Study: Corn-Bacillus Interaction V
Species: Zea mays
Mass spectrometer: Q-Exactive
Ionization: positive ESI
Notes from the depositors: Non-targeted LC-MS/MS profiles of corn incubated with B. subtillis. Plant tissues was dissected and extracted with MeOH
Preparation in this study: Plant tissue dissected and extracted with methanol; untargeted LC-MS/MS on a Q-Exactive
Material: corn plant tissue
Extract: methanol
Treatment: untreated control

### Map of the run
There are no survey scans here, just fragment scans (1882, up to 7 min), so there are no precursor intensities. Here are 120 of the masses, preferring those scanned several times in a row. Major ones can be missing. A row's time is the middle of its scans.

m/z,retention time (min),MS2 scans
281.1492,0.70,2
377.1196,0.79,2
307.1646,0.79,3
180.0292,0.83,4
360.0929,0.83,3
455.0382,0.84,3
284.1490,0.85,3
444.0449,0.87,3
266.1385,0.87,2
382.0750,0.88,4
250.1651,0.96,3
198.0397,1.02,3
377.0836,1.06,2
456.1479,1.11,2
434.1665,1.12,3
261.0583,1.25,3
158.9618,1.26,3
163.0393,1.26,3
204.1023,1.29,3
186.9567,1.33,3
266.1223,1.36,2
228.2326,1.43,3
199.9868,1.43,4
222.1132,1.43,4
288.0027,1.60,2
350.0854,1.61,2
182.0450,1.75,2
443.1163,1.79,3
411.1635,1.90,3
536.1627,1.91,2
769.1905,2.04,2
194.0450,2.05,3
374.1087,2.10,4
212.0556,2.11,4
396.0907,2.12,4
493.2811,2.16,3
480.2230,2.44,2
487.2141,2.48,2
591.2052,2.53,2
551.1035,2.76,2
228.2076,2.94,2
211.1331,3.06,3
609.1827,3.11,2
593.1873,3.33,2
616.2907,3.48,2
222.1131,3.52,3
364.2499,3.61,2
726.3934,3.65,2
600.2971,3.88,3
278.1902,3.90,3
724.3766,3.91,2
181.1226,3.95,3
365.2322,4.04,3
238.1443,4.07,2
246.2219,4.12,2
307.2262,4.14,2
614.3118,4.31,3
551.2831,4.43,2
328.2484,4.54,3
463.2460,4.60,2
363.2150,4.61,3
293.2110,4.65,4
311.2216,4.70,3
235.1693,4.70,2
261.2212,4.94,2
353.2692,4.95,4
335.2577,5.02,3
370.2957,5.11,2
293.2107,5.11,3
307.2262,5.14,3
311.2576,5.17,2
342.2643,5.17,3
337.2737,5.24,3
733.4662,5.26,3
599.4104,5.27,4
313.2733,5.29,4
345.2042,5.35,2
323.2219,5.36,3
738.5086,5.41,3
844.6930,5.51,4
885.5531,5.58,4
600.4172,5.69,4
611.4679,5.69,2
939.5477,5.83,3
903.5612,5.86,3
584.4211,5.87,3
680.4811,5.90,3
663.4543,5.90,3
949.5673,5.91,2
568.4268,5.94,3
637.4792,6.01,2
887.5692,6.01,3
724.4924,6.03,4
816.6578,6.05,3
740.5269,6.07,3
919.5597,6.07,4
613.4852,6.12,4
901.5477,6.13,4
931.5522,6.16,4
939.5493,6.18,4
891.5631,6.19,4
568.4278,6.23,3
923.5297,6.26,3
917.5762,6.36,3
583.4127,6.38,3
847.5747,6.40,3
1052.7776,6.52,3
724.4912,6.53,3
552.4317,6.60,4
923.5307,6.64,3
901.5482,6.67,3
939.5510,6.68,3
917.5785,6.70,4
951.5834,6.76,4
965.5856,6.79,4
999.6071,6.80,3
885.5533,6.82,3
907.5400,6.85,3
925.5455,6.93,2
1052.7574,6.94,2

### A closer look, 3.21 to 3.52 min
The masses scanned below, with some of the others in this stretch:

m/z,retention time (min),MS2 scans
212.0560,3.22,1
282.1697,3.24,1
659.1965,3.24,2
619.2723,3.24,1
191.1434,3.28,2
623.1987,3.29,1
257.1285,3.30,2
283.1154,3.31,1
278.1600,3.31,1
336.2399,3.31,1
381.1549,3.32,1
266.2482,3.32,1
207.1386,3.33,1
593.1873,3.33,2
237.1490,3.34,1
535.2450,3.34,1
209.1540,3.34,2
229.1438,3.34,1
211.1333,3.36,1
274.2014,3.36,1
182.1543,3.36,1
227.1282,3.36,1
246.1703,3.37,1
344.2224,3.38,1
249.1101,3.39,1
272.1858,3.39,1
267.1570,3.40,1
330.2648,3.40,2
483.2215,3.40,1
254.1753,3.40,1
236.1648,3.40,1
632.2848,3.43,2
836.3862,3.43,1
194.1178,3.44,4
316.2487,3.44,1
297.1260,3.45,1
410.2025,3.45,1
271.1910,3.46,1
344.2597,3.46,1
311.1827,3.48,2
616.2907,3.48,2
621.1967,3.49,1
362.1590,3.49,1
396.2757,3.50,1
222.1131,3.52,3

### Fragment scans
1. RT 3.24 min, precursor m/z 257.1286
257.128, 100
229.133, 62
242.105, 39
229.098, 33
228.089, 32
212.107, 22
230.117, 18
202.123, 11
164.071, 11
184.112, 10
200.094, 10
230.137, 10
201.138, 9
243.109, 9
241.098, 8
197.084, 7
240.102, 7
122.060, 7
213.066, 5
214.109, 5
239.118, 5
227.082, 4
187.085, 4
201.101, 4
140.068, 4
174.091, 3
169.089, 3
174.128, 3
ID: Ion formula C15H17N2O2+; adduct and structure open.
Annotated peaks: 122.060: C7H8NO+; 164.071: C9H10NO2+ loss of C6H7N; 174.091: C11H12NO+ loss of C4H5NO; 174.128: C12H16N+ loss of C3HNO2; 184.112: C13H14N+ loss of C2H3NO2; 197.084: C13H11NO+•; 200.094: C12H12N2O+•; 201.138: C13H17N2+ loss of C2O2; 202.123: C13H16NO+ loss of C2HNO; 212.107: C14H14NO+ loss of CH3NO; 213.066: C12H9N2O2+ loss of C3H8; 227.082: C13H11N2O2+ loss of C2H6; 228.089: C13H12N2O2+•; 229.098: C13H13N2O2+ loss of C2H4; 229.133: C14H17N2O+ loss of CO; 230.117: C14H16NO2+ loss of HCN; 239.118: C15H15N2O+ loss of H2O; 240.102: C15H14NO2+ loss of NH3; 241.098: C14H13N2O2+ loss of CH4; 242.105: C14H14N2O2+•; 257.128: C15H17N2O2+ precursor

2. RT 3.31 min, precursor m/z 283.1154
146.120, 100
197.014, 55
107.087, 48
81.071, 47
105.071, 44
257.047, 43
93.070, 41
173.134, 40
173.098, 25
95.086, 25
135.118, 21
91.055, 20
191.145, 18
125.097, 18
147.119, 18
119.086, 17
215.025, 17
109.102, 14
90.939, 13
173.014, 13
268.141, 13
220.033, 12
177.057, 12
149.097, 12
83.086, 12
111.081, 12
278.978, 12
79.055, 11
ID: Small ions: 111.081 C7H11O+, 105.071 C8H9+, 95.086 C7H11+, 93.070 C7H9+, 91.055 C7H7+, 83.086 C6H11+, 81.071 C6H9+, 79.055 C6H7+. Possible markers: 91.055 (benzyl or tropylium). No formula scored well. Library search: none.

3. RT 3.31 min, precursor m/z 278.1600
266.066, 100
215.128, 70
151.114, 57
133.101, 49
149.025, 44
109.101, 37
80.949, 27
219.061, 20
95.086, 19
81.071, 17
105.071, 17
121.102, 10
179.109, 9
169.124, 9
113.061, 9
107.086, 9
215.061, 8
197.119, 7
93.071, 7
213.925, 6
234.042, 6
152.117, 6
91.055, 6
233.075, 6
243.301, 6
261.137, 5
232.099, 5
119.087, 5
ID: C12H24NO6+; most likely C12H20O6 as [M+NH4]+. No structure assigned.

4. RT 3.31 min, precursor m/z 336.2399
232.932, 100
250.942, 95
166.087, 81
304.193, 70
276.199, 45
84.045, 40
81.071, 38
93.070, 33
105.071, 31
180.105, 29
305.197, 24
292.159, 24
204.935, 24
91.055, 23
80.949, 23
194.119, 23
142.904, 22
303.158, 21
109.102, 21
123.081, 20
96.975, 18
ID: Small ions: 123.081 C8H11O+, 109.102 C8H13+, 105.071 C8H9+, 93.070 C7H9+, 84.045 C4H6NO+, 81.071 C6H9+. Possible markers: 84.045 (glutamate or glutamine fragment). No formula scored well. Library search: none.

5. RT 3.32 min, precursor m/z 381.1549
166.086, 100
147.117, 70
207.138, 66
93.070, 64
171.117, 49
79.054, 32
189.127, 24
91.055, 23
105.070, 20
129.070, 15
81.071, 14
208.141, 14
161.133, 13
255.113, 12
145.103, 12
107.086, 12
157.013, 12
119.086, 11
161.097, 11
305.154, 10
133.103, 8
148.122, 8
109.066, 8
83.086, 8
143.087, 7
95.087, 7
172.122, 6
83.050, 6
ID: Best ion formula, uncertain: C19H25O8+.
Annotated peaks: 79.054: C6H7+; 81.071: C6H9+; 83.050: C5H7O+; 83.086: C6H11+; 91.055: C7H7+; 93.070: C7H9+; 105.070: C8H9+; 107.086: C8H11+; 119.086: C9H11+; 129.070: C10H9+; 147.117: C11H15+; 157.013: C6H5O5+; 161.097: C11H13O+; 161.133: C12H17+; 171.117: C13H15+; 189.127: C13H17O+; 207.138: C13H19O2+

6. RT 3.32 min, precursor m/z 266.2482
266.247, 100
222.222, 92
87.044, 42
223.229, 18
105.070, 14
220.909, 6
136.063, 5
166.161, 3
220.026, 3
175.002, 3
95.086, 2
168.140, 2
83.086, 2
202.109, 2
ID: No formula scored well. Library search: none.

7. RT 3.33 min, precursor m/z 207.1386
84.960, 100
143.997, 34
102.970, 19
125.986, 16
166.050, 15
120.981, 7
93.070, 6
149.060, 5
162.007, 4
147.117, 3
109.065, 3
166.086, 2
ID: Best ion formula, uncertain: C13H19O2+. Possibly formed in the source. Much of the strong signal is not assigned to this ion.

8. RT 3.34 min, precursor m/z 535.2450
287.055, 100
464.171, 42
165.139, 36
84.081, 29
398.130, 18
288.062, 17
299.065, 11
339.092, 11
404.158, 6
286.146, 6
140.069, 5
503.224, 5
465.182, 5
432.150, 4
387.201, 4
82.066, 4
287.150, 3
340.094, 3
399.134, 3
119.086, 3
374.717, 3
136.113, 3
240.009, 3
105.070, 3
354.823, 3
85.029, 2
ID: Small ions: 165.139 C10H17N2+, 84.081 C5H10N+. Possible markers: 84.081 (lysine or pipecolate immonium). No formula scored well. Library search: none.

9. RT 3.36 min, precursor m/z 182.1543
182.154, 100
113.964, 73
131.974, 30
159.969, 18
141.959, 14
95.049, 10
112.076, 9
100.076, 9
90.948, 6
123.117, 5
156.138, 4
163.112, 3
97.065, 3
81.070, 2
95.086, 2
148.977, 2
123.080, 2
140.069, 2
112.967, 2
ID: Best ion formula, uncertain: C11H20NO+. This ion alone may not settle the call. Much of the strong signal is not assigned to this ion.

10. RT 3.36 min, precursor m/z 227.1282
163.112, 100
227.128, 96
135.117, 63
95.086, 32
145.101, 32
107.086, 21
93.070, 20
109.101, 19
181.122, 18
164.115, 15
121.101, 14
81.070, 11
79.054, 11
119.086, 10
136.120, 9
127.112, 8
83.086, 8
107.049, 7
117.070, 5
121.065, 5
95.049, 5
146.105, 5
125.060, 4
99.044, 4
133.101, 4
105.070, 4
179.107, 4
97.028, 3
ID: Ion formula C12H19O4+; adduct and structure open.
Annotated peaks: 79.054: C6H7+; 81.070: C6H9+; 83.086: C6H11+; 93.070: C7H9+; 95.049: C6H7O+; 95.086: C7H11+; 99.044: C5H7O2+; 105.070: C8H9+; 107.049: C7H7O+; 107.086: C8H11+; 109.101: C8H13+; 117.070: C9H9+; 119.086: C9H11+; 121.065: C8H9O+; 121.101: C9H13+; 125.060: C7H9O2+; 127.112: C8H15O+; 133.101: C10H13+ loss of C2H6O4; 135.117: C10H15+ loss of C2H4O4; 145.101: C11H13+; 163.112: C11H15O+ loss of CH2O2 + H2O; 181.122: C11H17O2+ loss of CH2O2; 227.128: C12H19O4+ precursor

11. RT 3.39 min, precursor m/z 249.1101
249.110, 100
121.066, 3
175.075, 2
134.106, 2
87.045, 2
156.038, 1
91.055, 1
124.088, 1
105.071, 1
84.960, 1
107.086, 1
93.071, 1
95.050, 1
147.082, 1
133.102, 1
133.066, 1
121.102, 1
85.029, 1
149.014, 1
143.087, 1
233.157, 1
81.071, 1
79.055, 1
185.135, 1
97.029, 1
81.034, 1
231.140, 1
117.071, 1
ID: Best ion formula, uncertain: C12H18NaO4+.
Ranked candidates for C12H18O4 [M+Na]+: 2-[2-(2-phenoxyethoxy)ethoxy]ethanol, OCCOCCOCCOc1ccccc1: 0.38; none of these: 0.62
Annotated peaks: 79.055: C6H7+; 81.034: C5H5O+; 81.071: C6H9+; 85.029: C4H5O2+; 91.055: C7H7+; 93.071: C7H9+; 95.050: C6H7O+; 97.029: C5H5O2+; 105.071: C8H9+; 107.086: C8H11+; 117.071: C9H9+; 121.102: C9H13+; 133.102: C10H13+; 175.075: C11H11O2+; 249.110: C12H18NaO4+ precursor

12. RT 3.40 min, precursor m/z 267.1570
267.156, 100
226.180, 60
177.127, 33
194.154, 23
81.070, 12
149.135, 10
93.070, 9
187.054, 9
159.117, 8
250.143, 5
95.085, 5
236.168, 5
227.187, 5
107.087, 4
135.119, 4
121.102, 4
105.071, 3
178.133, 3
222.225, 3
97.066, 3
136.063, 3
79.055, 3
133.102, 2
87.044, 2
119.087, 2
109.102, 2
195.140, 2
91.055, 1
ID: Best ion formula, uncertain: C13H24NaO4+.

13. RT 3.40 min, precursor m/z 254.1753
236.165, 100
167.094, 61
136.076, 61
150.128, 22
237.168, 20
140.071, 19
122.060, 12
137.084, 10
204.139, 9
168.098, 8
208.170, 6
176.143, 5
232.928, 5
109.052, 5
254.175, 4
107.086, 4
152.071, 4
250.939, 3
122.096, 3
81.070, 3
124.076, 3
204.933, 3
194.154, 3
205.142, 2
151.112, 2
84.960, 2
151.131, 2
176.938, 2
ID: C14H24NO3+; most likely C14H23NO3 as [M+H]+. No structure assigned.
Annotated peaks: 107.086: C8H11+; 122.060: C7H8NO+; 136.076: C8H10NO+; 137.084: C8H11NO+•; 140.071: C7H10NO2+; 150.128: C10H16N+; 152.071: C8H10NO2+; 167.094: C9H13NO2+•; 176.143: C12H18N+ loss of C2H6O3; 204.139: C13H18NO+; 208.170: C13H22NO+ loss of CH2O2; 236.165: C14H22NO2+ loss of H2O; 254.175: C14H24NO3+ precursor

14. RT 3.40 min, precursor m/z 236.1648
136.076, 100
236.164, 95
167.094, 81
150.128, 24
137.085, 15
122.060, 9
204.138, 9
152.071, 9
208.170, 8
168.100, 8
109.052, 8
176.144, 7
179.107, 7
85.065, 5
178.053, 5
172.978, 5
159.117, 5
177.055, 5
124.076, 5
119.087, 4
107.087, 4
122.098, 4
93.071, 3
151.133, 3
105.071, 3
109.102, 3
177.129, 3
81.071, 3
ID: Comes out with scan 13, and together they fit one molecule, C14H23NO3, as [M+H]+ there and [M+H-H2O]+ here. So this ion is probably C14H22NO2+.
Annotated peaks: 85.065: C5H9O+; 122.060: C7H8NO+; 124.076: C7H10NO+; 136.076: C8H10NO+; 137.085: C8H11NO+•; 150.128: C10H16N+ loss of C4H6O2; 152.071: C8H10NO2+ loss of C6H12; 159.117: C12H15+ loss of C2H7NO2; 167.094: C9H13NO2+•; 176.144: C12H18N+ loss of C2H4O2; 179.107: C11H15O2+ loss of C3H7N; 204.138: C13H18NO+ loss of CH4O; 208.170: C13H22NO+ loss of CO; 236.164: C14H22NO2+ precursor

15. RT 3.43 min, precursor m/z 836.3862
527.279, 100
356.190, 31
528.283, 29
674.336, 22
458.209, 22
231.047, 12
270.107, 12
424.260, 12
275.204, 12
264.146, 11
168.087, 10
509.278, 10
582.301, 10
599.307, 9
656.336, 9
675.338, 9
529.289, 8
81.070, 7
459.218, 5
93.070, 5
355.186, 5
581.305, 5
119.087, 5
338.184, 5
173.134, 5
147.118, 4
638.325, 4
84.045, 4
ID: Neutral losses: C6H10O5 to 674.336. Small ions: 93.070 C7H9+, 81.070 C6H9+. No formula scored well. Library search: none.

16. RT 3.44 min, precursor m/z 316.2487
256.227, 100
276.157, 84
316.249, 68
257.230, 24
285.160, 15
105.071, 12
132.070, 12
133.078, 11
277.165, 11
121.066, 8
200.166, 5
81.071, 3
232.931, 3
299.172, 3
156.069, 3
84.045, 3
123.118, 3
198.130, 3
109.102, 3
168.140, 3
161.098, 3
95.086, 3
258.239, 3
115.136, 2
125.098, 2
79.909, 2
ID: Best ion formula, uncertain: C17H34NO4+. This ion alone may not settle the call.

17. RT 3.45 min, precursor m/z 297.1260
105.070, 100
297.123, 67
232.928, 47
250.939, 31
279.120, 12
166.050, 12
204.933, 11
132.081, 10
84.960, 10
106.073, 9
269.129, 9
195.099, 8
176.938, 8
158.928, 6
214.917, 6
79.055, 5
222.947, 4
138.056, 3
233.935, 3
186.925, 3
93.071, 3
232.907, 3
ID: C17H17N2O3+; most likely C17H16N2O3 as [M+H]+. No structure assigned.
Annotated peaks: 79.055: C6H7+; 105.070: C8H9+; 132.081: C9H10N+; 166.050: C8H8NO3+; 269.129: C16H17N2O2+ loss of CO; 297.123: C17H17N2O3+ precursor

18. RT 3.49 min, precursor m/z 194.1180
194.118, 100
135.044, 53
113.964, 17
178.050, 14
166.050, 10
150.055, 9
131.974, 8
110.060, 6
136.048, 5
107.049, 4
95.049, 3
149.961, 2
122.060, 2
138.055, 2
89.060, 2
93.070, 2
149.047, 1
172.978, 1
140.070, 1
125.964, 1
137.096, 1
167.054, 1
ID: C11H16NO2+; most likely C11H15NO2 as [M+H]+. No structure assigned.
Annotated peaks: 95.049: C6H7O+ loss of C5H9NO; 107.049: C7H7O+ loss of C4H9NO; 110.060: C6H8NO+ loss of C5H8O; 135.044: C8H7O2+ loss of C3H9N; 150.055: C8H8NO2+ loss of C3H8; 194.118: C11H16NO2+ precursor

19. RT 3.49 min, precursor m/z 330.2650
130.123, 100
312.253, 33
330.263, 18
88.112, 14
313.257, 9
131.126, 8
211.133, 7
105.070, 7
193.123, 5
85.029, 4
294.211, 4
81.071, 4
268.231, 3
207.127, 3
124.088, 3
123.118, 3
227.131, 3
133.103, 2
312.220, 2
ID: Ion formula C18H36NO4+; adduct and structure open.
Annotated peaks: 88.112: C5H14N+; 105.070: C8H9+; 130.123: C7H16NO+; 312.253: C18H34NO3+ loss of H2O; 330.263: C18H36NO4+ precursor

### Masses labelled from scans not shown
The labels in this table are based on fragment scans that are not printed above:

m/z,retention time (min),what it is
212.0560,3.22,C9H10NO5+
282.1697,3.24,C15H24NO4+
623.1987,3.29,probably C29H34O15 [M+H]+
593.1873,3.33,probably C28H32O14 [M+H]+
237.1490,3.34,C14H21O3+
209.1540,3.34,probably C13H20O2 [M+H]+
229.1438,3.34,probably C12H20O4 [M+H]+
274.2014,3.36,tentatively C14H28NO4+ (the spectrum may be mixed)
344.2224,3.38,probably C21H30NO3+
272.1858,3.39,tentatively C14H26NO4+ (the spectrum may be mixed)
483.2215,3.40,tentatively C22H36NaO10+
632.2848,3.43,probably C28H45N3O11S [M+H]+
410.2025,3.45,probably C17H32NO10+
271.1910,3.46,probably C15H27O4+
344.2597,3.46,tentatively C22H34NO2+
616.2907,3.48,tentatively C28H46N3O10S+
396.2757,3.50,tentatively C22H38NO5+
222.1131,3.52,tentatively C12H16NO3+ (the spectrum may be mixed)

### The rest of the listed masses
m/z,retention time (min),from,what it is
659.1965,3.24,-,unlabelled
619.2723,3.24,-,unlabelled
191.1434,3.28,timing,probably [M+H-H2O]+ of the molecule that gives 209.1540 (C13H20O2)
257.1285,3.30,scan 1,C15H17N2O2+
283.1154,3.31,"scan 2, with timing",probably [M+Na]+ of the molecule that gives 278.1600 (C12H20O6)
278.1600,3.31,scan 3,probably C12H20O6 [M+NH4]+
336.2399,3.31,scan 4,unlabelled
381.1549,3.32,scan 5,tentatively C19H25O8+
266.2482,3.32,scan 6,unlabelled
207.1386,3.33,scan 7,tentatively C13H19O2+ (the spectrum may be mixed)
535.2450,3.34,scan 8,unlabelled
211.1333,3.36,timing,probably [M+H-H2O]+ of the molecule that gives 229.1438 (C12H20O4)
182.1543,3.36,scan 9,tentatively C11H20NO+ (the spectrum may be mixed)
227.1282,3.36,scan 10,C12H19O4+
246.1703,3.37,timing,probably [M+NH4]+ of the molecule that gives 229.1438 (C12H20O4)
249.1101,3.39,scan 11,tentatively C12H18NaO4+
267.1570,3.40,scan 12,tentatively C13H24NaO4+
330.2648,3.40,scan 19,C18H36NO4+
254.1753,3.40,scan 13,probably C14H23NO3 [M+H]+
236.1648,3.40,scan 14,C14H22NO2+
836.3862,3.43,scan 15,unlabelled
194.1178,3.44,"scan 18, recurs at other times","probably C11H15NO2 [M+H]+ (perhaps background, or a peak's tail)"
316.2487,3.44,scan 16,tentatively C17H34NO4+
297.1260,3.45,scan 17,probably C17H16N2O3 [M+H]+
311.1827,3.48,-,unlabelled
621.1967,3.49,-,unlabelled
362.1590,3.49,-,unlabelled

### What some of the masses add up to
- At 3.31 min, 2 masses probably come from one molecule, C12H20O6: 278.1600 [M+NH4]+ and 283.1154 [M+Na]+.
- At 3.34 min, 2 masses probably come from one molecule, C13H20O2: 209.1540 [M+H]+ and 191.1434 [M+H-H2O]+.
- At 3.34 min, 3 masses probably come from one molecule, C12H20O4: 229.1438 [M+H]+, 246.1703 [M+NH4]+ and 211.1333 [M+H-H2O]+.